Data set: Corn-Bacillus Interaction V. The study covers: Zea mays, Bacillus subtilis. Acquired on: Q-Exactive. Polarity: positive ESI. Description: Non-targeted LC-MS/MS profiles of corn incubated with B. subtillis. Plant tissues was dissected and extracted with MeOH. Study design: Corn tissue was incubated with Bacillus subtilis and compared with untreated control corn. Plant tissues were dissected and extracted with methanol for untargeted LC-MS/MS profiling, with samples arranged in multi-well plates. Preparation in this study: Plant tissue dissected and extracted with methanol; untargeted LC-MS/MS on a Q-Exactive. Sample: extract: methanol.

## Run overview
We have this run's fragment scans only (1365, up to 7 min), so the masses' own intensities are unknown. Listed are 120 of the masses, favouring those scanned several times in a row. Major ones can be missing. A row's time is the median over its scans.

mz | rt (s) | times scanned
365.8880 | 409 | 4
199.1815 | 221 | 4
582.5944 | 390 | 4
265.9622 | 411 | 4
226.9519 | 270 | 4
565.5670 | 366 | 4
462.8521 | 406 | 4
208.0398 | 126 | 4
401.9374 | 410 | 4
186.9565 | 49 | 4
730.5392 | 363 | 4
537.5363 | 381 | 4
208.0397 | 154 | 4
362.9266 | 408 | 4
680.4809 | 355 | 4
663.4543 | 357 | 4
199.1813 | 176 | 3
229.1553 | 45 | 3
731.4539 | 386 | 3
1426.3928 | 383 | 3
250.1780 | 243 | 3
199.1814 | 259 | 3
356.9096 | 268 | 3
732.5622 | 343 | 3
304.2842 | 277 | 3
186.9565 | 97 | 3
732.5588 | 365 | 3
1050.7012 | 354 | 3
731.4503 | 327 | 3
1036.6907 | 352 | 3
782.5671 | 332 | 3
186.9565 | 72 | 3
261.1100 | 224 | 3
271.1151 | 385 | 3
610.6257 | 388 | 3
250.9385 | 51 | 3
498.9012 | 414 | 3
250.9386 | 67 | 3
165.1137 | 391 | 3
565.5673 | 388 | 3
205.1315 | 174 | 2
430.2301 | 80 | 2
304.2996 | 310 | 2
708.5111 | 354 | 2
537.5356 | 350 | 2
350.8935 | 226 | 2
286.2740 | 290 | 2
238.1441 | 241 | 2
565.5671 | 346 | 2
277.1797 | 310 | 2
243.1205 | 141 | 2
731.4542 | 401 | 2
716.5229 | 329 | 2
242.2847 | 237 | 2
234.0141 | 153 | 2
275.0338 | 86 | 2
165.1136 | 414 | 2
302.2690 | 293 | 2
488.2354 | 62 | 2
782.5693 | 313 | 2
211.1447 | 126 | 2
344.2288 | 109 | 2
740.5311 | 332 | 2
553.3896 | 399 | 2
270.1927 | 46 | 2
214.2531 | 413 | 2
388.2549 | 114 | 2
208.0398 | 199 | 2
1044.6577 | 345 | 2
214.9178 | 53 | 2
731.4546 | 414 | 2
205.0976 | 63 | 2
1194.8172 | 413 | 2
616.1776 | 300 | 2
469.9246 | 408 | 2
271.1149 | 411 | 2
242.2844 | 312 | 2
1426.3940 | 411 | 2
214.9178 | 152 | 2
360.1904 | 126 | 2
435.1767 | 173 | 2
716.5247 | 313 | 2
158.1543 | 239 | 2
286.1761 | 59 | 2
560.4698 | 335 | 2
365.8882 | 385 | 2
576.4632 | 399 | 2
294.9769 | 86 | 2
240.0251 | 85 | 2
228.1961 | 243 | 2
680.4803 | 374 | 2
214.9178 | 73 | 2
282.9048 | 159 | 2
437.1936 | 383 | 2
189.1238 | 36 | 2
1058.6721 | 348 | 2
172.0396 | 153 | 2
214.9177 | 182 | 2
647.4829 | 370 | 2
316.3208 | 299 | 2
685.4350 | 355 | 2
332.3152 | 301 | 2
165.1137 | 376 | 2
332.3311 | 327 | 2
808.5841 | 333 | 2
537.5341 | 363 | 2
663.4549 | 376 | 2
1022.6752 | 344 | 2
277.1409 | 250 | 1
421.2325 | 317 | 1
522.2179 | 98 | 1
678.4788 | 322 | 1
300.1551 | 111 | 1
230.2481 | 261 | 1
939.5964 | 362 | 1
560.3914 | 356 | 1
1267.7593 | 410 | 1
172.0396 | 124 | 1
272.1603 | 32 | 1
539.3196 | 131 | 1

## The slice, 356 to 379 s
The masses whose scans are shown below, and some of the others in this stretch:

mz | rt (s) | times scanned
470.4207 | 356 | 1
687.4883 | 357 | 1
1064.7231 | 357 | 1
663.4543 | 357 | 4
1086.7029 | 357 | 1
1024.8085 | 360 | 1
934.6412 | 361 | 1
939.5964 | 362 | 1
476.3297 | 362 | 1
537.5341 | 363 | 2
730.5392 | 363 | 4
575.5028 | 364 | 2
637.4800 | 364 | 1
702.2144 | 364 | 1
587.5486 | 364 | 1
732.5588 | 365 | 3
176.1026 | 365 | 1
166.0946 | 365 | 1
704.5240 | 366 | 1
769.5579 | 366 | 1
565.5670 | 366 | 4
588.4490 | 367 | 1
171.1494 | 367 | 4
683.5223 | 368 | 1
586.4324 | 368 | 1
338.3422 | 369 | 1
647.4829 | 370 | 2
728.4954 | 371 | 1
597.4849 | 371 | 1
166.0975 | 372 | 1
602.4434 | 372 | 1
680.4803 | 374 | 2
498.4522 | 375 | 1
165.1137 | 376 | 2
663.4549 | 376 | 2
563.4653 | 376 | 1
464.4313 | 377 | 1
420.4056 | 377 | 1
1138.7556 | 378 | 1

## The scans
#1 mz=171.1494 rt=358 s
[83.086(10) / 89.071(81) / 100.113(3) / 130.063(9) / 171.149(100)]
Likely formula C9H18N2O ([M+H]+, ion C9H19N2O+). This scan alone may not settle the call.
Annotated peaks:
171.149 C9H19N2O+ (precursor)
89.071 C3H9N2O+ loss of C6H10
83.086 C6H11+ loss of C3H8N2O

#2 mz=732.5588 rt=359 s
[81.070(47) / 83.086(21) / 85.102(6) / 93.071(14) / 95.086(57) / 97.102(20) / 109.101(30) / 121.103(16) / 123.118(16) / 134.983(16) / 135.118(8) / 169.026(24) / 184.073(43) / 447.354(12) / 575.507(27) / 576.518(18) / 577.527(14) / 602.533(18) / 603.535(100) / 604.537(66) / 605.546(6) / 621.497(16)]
Low-mass fragments fit 109.101 C8H13+, 95.086 C7H11+, 81.070 C6H9+.

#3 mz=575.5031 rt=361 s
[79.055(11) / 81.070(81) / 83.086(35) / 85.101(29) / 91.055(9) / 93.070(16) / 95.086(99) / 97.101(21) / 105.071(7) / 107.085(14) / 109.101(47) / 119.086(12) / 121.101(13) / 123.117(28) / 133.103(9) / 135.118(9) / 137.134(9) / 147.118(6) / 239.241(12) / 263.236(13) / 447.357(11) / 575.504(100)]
Tentative composition C37H67O4+. This spectrum alone may not be enough to confirm it.
Annotated peaks:
575.504 C37H67O4+ (precursor)
263.236 C18H31O+
123.117 C9H15+
121.101 C9H13+
119.086 C9H11+
109.101 C8H13+
107.085 C8H11+
97.101 C7H13+
95.086 C7H11+
93.070 C7H9+
91.055 C7H7+
85.101 C6H13+
83.086 C6H11+
81.070 C6H9+
79.055 C6H7+

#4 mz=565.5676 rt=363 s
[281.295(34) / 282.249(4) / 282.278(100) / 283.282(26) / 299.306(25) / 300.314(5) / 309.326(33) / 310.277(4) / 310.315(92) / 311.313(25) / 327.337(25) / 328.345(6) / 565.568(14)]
Likely N-[2-(hexadecanoylamino)ethyl]octadecanamide, CCCCCCCCCCCCCCCCCC(=O)NCCNC(=O)CCCCCCCCCCCCCCC or a close isomer (C36H72N2O2, [M+H]+). Class: Fatty Acyls.
Annotated peaks:
565.568 C36H73N2O2+ (precursor)
327.337 C20H43N2O+
309.326 C20H41N2+
299.306 C18H39N2O+
282.278 C18H36NO+
281.295 C18H37N2+

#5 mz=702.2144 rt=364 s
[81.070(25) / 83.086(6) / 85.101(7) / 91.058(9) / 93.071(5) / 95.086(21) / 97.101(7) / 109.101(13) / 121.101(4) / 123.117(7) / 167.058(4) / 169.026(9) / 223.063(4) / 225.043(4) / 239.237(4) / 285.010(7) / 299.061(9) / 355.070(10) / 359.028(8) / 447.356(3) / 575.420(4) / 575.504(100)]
Likely siloxane background ion. This scan alone may not settle the call.

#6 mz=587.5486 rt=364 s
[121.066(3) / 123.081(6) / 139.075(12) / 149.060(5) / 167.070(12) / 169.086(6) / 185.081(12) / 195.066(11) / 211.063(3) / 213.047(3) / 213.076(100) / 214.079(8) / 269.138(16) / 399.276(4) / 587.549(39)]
Appears at about the same time as scan 4, and together they fit one molecule, C36H72N2O2, as [M+H]+ there and [M+Na]+ here. The ion is then C36H72N2NaO2+.

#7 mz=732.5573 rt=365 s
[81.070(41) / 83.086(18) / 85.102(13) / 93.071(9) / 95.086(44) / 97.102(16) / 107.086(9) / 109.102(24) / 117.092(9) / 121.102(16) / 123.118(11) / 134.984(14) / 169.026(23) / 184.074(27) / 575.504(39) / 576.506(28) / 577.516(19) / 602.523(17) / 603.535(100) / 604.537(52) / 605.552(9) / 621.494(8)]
A weak lead: PE 35:1, C40H78NO8P, [M+H]+. This scan alone may not settle the call.
Annotated peaks:
605.552 C39H73O4+
603.535 C39H71O4+
575.504 C37H67O4+
184.074 C5H15NO4P+
169.026 C4H10O5P+
134.984 C3H4O4P+
117.092 C6H13O2+
109.102 C8H13+
107.086 C8H11+
95.086 C7H11+
93.071 C7H9+
83.086 C6H11+
81.070 C6H9+

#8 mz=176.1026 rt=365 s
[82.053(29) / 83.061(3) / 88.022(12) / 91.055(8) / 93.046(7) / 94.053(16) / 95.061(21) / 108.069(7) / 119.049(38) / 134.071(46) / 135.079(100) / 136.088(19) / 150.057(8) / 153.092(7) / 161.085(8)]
No annotation.

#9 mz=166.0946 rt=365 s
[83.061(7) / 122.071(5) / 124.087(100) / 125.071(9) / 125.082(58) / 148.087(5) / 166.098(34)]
Low-mass fragments fit 125.082 C5H9N4+, 124.087 C6H10N3+, 83.061 C4H7N2+.

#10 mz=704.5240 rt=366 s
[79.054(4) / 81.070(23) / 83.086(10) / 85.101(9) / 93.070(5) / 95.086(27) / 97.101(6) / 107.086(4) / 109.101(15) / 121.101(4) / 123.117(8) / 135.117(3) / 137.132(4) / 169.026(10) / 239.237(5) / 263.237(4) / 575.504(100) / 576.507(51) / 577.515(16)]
Likely formula C38H71O8P ([M+NH4]+, ion C38H75NO8P+). Class: Glycerophospholipids.
Annotated peaks:
575.504 C37H67O4+
239.237 C16H31O+
169.026 C4H10O5P+
123.117 C9H15+
121.101 C9H13+
109.101 C8H13+
107.086 C8H11+
97.101 C7H13+
95.086 C7H11+
93.070 C7H9+
85.101 C6H13+
83.086 C6H11+
81.070 C6H9+

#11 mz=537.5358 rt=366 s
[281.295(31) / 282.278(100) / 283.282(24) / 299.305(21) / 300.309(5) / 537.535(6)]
Ion formula C34H69N2O2+; adduct and structure open.

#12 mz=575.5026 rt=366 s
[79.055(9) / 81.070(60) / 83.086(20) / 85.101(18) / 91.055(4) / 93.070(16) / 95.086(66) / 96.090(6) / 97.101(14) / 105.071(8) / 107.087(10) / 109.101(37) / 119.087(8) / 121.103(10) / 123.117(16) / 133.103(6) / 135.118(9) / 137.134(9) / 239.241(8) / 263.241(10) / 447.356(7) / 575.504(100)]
Tentative composition C37H67O4+. This spectrum alone may not be enough to confirm it.
Annotated peaks:
575.504 C37H67O4+ (precursor)
123.117 C9H15+
109.101 C8H13+
107.087 C8H11+
97.101 C7H13+
95.086 C7H11+
93.070 C7H9+
91.055 C7H7+
85.101 C6H13+
83.086 C6H11+
81.070 C6H9+
79.055 C6H7+

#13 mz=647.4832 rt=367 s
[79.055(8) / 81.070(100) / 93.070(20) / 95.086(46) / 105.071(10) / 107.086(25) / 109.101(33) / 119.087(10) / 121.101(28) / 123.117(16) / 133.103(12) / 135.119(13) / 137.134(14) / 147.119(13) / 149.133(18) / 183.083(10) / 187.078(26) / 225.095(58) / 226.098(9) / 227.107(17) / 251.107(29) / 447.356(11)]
Tentative composition C46H63O2+.
Annotated peaks:
251.107 C17H15O2+
227.107 C15H15O2+
149.133 C11H17+
123.117 C9H15+
121.101 C9H13+
109.101 C8H13+
107.086 C8H11+
95.086 C7H11+
93.070 C7H9+
81.070 C6H9+
79.055 C6H7+

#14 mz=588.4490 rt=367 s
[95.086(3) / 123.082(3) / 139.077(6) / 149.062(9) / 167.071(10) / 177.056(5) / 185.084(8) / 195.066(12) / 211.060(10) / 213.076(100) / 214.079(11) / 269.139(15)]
Likely formula C32H58O8 ([M+NH4]+, ion C32H62NO8+). Class: Carboxylic acids and derivatives.
Structure candidates for C32H58O8 [M+NH4]+, most likely first:
tris(2-ethylhexyl) 2-acetyloxypropane-1,2,3-tricarboxylate, CCCCC(CC)COC(=O)CC(CC(=O)OCC(CC)CCCC)(OC(C)=O)C(=O)OCC(CC)CCCC (0.27)
not listed (0.73)
Annotated peaks:
269.139 C14H21O5+
213.076 C10H13O5+
211.060 C10H11O5+
195.066 C10H11O4+
167.071 C9H11O3+

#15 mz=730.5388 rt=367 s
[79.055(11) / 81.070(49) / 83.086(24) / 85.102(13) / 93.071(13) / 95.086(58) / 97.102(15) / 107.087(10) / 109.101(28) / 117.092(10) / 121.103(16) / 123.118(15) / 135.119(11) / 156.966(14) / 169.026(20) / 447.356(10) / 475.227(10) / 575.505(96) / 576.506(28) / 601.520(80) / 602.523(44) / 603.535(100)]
Likely formula C40H76NO8P ([M+H]+, ion C40H77NO8P+). Class: Glycerophospholipids. This scan alone may not settle the call.
Structure candidates for C40H76NO8P [M+H]+, most likely first:
PE-NMe(18:2(9Z,12Z)/16:0), CCCCCC=CCC=CCCCCCCCC(=O)OCC(COP(=O)(O)OCCNC)OC(=O)CCCCCCCCCCCCCCC (0.09)
PE-NMe(16:0/18:2(9Z,12Z)), CCCCCC=CCC=CCCCCCCCC(=O)OC(COC(=O)CCCCCCCCCCCCCCC)COP(=O)(O)OCCNC (0.05)
not listed (0.86)
Annotated peaks:
603.535 C39H71O4+
601.520 C39H69O4+
575.505 C37H67O4+
169.026 C4H10O5P+
109.101 C8H13+
95.086 C7H11+
93.071 C7H9+
83.086 C6H11+
81.070 C6H9+
79.055 C6H7+

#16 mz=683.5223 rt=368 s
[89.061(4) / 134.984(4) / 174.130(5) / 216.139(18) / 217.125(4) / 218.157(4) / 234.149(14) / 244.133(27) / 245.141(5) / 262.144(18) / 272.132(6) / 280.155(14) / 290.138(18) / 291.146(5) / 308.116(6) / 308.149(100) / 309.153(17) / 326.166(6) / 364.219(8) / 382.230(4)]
Tentative composition C38H71N2O8+.
Annotated peaks:
308.149 C16H22NO5+
290.138 C16H20NO4+
280.155 C15H22NO4+
262.144 C15H20NO3+
244.133 C15H18NO2+
234.149 C14H20NO2+
216.139 C14H18NO+

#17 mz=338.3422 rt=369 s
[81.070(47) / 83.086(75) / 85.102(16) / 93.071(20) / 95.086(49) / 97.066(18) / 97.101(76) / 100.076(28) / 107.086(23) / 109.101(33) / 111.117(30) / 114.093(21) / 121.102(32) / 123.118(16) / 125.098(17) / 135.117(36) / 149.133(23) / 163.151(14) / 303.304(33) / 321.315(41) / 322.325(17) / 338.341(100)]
Likely formula C22H43NO ([M+H]+, ion C22H44NO+). Class: Fatty Acyls.
Annotated peaks:
338.341 C22H44NO+ (precursor)
321.315 C22H41O+ loss of NH3
149.133 C11H17+
135.117 C10H15+
121.102 C9H13+
111.117 C8H15+
109.101 C8H13+
107.086 C8H11+
100.076 C5H10NO+
97.101 C7H13+
95.086 C7H11+
93.071 C7H9+
85.102 C6H13+
83.086 C6H11+
81.070 C6H9+

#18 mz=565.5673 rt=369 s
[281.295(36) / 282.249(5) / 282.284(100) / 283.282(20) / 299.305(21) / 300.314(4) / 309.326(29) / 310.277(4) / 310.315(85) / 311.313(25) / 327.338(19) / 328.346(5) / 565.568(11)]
Ion formula C36H73N2O2+; adduct and structure open. This scan alone may not settle the call. Much of the strong signal is not assigned to this ion.

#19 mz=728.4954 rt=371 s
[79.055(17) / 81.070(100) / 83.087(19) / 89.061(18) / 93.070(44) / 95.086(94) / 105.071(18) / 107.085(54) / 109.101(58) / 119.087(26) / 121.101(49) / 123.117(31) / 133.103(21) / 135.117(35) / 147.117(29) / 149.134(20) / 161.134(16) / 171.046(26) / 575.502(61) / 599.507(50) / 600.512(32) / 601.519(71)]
Likely formula C39H66O11 ([M+NH4]+, ion C39H70NO11+).
Annotated peaks:
575.502 C37H67O4+
147.117 C11H15+
135.117 C10H15+
123.117 C9H15+
121.101 C9H13+
109.101 C8H13+
107.085 C8H11+
95.086 C7H11+
93.070 C7H9+
81.070 C6H9+
79.055 C6H7+

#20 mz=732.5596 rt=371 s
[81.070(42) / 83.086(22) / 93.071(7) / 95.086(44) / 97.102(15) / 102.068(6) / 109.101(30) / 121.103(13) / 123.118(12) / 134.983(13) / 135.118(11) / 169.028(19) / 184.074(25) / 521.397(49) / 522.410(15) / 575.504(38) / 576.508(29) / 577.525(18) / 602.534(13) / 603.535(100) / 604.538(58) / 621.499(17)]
Low-mass fragments fit 109.101 C8H13+, 95.086 C7H11+, 83.086 C6H11+, 81.070 C6H9+.

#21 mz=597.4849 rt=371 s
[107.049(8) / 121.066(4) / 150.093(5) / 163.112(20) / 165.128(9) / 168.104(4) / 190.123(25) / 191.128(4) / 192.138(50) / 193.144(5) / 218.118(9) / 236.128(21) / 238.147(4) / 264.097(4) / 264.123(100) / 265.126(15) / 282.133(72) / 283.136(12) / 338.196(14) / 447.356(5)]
Low-mass fragments fit 165.128 C11H17O+, 163.112 C11H15O+, 107.049 C7H7O+.

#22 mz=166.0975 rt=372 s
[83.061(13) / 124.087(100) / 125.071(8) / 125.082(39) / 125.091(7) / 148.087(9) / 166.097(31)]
Likely formula C8H11N3O ([M+H]+, ion C8H12N3O+).
Structure candidates for C8H11N3O [M+H]+, most likely first:
N-(2,5-dimethylpyrimidin-4-yl)acetamide, CC(=O)Nc1nc(C)ncc1C (in silico) (0.09)
CC(=O)Nc1cnc(C)nc1C (in silico) (0.04)
CC(=O)Nc1nc(C)cnc1C (in silico) (0.04)
not listed (0.83)
Annotated peaks:
166.097 C8H12N3O+ (precursor)
148.087 C8H10N3+ loss of H2O
125.071 C6H9N2O+ loss of C2H3N
124.087 C6H10N3+ loss of C2H2O
83.061 C4H7N2+ loss of C4H5NO

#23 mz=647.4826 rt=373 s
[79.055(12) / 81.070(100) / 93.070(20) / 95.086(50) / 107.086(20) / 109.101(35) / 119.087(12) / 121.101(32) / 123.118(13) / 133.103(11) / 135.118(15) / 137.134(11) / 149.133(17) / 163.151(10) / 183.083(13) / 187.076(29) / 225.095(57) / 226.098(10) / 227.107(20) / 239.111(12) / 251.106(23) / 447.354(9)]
Tentative composition C46H63O2+.
Annotated peaks:
251.106 C17H15O2+
227.107 C15H15O2+
187.076 C12H11O2+
149.133 C11H17+
121.101 C9H13+
109.101 C8H13+
107.086 C8H11+
95.086 C7H11+
93.070 C7H9+
81.070 C6H9+
79.055 C6H7+

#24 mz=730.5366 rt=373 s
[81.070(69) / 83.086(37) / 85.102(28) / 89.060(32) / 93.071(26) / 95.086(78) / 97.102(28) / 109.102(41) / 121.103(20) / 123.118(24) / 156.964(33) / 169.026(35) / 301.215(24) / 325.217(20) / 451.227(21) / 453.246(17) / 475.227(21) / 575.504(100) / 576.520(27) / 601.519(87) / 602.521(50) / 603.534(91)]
Tentative composition C40H77NO8P+. This scan alone may not settle the call.
Annotated peaks:
603.534 C39H71O4+
601.519 C39H69O4+
575.504 C37H67O4+
325.217 C22H29O2+
301.215 C20H29O2+
169.026 C4H10O5P+
109.102 C8H13+
95.086 C7H11+
93.071 C7H9+
85.102 C6H13+
83.086 C6H11+
81.070 C6H9+

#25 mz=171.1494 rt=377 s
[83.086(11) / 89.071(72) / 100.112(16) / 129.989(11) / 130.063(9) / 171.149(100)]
Likely formula C9H18N2O ([M+H]+, ion C9H19N2O+).
Structure candidates for C9H18N2O [M+H]+, most likely first:
1-Cyclohexyl-3-ethylurea, CCNC(=O)NC1CCCCC1 (0.23)
2-amino-N-cyclohexylpropanamide, CC(N)C(=O)NC1CCCCC1 (0.07)
not listed (0.70)
Annotated peaks:
171.149 C9H19N2O+ (precursor)
100.112 C6H14N+ loss of C3H5NO
89.071 C3H9N2O+ loss of C6H10
83.086 C6H11+ loss of C3H8N2O

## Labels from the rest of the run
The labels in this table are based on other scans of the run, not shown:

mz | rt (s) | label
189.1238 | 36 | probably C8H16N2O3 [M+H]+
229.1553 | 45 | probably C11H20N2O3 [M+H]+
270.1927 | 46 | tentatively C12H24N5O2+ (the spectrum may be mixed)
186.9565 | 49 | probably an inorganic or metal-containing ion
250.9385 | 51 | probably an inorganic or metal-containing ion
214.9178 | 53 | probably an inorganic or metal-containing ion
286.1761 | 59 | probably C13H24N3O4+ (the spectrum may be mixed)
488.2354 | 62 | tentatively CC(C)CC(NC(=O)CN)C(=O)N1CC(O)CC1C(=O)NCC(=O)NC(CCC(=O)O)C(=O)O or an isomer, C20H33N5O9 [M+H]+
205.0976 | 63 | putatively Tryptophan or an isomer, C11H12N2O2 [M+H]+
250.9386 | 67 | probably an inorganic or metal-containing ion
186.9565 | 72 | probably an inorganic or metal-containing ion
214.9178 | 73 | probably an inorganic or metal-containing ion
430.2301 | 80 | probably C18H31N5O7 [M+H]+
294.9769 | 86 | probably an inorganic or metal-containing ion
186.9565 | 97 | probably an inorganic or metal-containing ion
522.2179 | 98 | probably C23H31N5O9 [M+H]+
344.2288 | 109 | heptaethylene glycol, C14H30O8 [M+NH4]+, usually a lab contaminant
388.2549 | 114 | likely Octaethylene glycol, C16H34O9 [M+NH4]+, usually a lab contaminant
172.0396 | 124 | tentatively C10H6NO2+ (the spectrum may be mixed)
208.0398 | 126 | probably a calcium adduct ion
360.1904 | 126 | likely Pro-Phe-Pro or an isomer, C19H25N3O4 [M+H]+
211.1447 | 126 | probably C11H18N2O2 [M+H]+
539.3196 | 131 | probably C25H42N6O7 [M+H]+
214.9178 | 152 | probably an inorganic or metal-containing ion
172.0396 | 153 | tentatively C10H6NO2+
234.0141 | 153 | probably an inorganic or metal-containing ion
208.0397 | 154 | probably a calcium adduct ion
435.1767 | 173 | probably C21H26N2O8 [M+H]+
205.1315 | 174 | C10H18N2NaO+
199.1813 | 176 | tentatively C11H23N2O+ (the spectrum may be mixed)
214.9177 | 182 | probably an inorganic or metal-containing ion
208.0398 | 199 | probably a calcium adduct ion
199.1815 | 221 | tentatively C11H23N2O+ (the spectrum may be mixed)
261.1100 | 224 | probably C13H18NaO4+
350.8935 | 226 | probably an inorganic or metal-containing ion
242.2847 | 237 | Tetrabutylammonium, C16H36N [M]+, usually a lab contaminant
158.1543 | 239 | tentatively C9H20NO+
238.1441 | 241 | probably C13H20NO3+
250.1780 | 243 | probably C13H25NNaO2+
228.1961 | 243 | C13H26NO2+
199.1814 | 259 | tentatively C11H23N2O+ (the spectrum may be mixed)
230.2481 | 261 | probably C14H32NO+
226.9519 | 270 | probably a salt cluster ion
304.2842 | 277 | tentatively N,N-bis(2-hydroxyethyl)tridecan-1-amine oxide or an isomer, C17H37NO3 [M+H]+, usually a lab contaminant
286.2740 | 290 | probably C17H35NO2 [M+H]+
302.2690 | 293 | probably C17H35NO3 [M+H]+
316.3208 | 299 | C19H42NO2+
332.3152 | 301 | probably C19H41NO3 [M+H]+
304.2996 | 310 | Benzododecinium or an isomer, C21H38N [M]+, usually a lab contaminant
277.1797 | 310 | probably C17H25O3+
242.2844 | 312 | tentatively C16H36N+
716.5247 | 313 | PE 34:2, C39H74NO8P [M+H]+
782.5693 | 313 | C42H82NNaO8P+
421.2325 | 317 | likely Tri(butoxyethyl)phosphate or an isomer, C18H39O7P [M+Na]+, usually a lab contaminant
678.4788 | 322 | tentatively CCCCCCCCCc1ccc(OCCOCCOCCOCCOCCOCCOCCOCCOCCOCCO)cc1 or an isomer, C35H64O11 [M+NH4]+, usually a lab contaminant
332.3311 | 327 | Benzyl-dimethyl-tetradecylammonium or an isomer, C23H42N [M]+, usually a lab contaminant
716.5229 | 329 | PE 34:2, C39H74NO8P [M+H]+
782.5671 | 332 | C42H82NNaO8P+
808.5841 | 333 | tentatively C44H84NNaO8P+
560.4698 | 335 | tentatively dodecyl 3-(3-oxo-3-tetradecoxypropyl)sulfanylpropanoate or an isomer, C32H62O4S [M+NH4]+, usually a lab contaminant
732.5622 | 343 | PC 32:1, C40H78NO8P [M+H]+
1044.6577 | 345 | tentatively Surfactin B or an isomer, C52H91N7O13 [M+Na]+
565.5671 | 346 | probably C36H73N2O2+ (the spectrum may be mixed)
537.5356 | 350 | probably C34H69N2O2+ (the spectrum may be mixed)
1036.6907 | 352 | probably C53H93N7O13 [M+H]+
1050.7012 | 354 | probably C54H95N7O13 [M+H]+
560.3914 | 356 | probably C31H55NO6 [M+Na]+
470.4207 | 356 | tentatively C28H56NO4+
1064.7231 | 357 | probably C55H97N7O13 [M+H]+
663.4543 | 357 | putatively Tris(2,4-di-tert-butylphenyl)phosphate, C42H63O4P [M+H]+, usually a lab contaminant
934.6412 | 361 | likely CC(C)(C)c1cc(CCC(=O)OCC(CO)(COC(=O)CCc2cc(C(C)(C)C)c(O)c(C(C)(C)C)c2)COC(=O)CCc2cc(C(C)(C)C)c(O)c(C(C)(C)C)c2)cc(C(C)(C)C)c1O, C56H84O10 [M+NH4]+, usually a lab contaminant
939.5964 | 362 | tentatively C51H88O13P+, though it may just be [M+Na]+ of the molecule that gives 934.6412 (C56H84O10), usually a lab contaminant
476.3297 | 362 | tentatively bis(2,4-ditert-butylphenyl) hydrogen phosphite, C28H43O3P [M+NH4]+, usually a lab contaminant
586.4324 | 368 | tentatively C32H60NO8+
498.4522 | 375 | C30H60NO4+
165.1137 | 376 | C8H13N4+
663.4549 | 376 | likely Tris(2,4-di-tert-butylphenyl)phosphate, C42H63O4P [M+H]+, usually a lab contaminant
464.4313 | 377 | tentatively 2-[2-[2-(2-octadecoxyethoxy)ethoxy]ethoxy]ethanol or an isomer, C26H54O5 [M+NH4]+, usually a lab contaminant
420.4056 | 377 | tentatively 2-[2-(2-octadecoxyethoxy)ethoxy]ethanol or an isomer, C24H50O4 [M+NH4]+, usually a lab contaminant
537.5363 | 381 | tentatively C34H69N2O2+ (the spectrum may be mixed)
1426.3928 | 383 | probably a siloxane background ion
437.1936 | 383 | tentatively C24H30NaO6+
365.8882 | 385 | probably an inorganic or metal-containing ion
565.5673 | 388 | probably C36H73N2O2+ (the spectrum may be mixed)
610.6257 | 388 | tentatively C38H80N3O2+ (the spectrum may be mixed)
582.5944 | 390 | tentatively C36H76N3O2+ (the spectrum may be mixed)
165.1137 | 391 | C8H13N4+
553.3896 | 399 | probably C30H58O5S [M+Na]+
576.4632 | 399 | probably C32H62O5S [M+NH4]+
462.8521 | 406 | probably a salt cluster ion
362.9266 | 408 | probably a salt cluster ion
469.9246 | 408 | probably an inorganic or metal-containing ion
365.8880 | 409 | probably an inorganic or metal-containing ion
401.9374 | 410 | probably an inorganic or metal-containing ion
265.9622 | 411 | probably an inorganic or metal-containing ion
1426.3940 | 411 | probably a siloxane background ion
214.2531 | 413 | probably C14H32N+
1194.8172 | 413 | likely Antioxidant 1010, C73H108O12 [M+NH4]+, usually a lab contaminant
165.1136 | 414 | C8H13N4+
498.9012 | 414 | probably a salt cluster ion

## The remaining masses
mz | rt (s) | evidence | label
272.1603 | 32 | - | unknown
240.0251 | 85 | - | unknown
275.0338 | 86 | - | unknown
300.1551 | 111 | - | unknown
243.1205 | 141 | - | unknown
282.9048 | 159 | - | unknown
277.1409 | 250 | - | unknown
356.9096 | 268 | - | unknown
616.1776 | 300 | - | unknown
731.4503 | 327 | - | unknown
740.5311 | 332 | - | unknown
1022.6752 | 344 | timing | probably [M+H]+ of the molecule that gives 1044.6577 (tentatively Surfactin B or an isomer)
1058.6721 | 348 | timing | probably [M+Na]+ of the molecule that gives 1036.6907 (C53H93N7O13)
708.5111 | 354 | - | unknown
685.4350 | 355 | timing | probably [M+Na]+ of the molecule that gives 663.4543 (putatively Tris(2,4-di-tert-butylphenyl)phosphate), usually a lab contaminant
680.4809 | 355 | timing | probably [M+NH4]+ of the molecule that gives 663.4543 (putatively Tris(2,4-di-tert-butylphenyl)phosphate), usually a lab contaminant
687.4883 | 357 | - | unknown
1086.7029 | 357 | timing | probably [M+Na]+ of the molecule that gives 1064.7231 (C55H97N7O13)
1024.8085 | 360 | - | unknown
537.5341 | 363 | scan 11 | probably C34H69N2O2+
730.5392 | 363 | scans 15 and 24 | probably C40H76NO8P [M+H]+
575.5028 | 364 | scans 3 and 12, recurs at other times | tentatively C37H67O4+ (perhaps background, or a peak's tail)
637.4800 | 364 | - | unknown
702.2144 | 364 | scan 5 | probably a siloxane background ion
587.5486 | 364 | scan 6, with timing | probably [M+Na]+ of the molecule that gives 565.5670 (likely N-[2-(hexadecanoylamino)ethyl]octadecanamide or an isomer), usually a lab contaminant
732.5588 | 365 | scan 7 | tentatively PE 35:1, C40H78NO8P [M+H]+
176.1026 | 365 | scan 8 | unknown
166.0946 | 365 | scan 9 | unknown
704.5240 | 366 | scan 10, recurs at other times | probably C38H71O8P [M+NH4]+ (perhaps background, or a peak's tail)
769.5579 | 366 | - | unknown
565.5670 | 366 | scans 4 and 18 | likely N-[2-(hexadecanoylamino)ethyl]octadecanamide or an isomer, C36H72N2O2 [M+H]+, usually a lab contaminant
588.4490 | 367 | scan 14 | probably C32H58O8 [M+NH4]+
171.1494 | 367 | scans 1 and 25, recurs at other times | probably C9H18N2O [M+H]+ (perhaps background, or a peak's tail)
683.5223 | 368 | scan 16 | tentatively C38H71N2O8+
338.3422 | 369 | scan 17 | probably C22H43NO [M+H]+
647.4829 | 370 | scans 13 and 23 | tentatively C46H63O2+
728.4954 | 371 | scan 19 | probably C39H66O11 [M+NH4]+
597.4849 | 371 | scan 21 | unknown
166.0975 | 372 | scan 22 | probably C8H11N3O [M+H]+
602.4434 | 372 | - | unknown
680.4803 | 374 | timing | probably [M+NH4]+ of the molecule that gives 663.4549 (likely Tris(2,4-di-tert-butylphenyl)phosphate), usually a lab contaminant
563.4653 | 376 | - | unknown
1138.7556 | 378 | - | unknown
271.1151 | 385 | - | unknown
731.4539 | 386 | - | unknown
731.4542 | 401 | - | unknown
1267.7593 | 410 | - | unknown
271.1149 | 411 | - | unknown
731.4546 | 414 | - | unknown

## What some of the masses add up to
- At 345 s, 2 masses probably come from one molecule, tentatively Surfactin B or an isomer (C52H91N7O13): 1044.6577 [M+Na]+ and 1022.6752 [M+H]+.
- At 352 s, 2 masses probably come from one molecule, C53H93N7O13: 1036.6907 [M+H]+ and 1058.6721 [M+Na]+.
- At 357 s, 2 masses probably come from one molecule, C55H97N7O13: 1064.7231 [M+H]+ and 1086.7029 [M+Na]+.
- At 357 s, 3 masses probably come from one molecule, putatively Tris(2,4-di-tert-butylphenyl)phosphate (C42H63O4P), usually a lab contaminant: 663.4543 [M+H]+, 685.4350 [M+Na]+ and 680.4809 [M+NH4]+.
- At 366 s, 2 masses probably come from one molecule, likely N-[2-(hexadecanoylamino)ethyl]octadecanamide or an isomer (C36H72N2O2), usually a lab contaminant: 565.5670 [M+H]+ and 587.5486 [M+Na]+.
- At 376 s, 2 masses probably come from one molecule, likely Tris(2,4-di-tert-butylphenyl)phosphate (C42H63O4P), usually a lab contaminant: 663.4549 [M+H]+ and 680.4803 [M+NH4]+.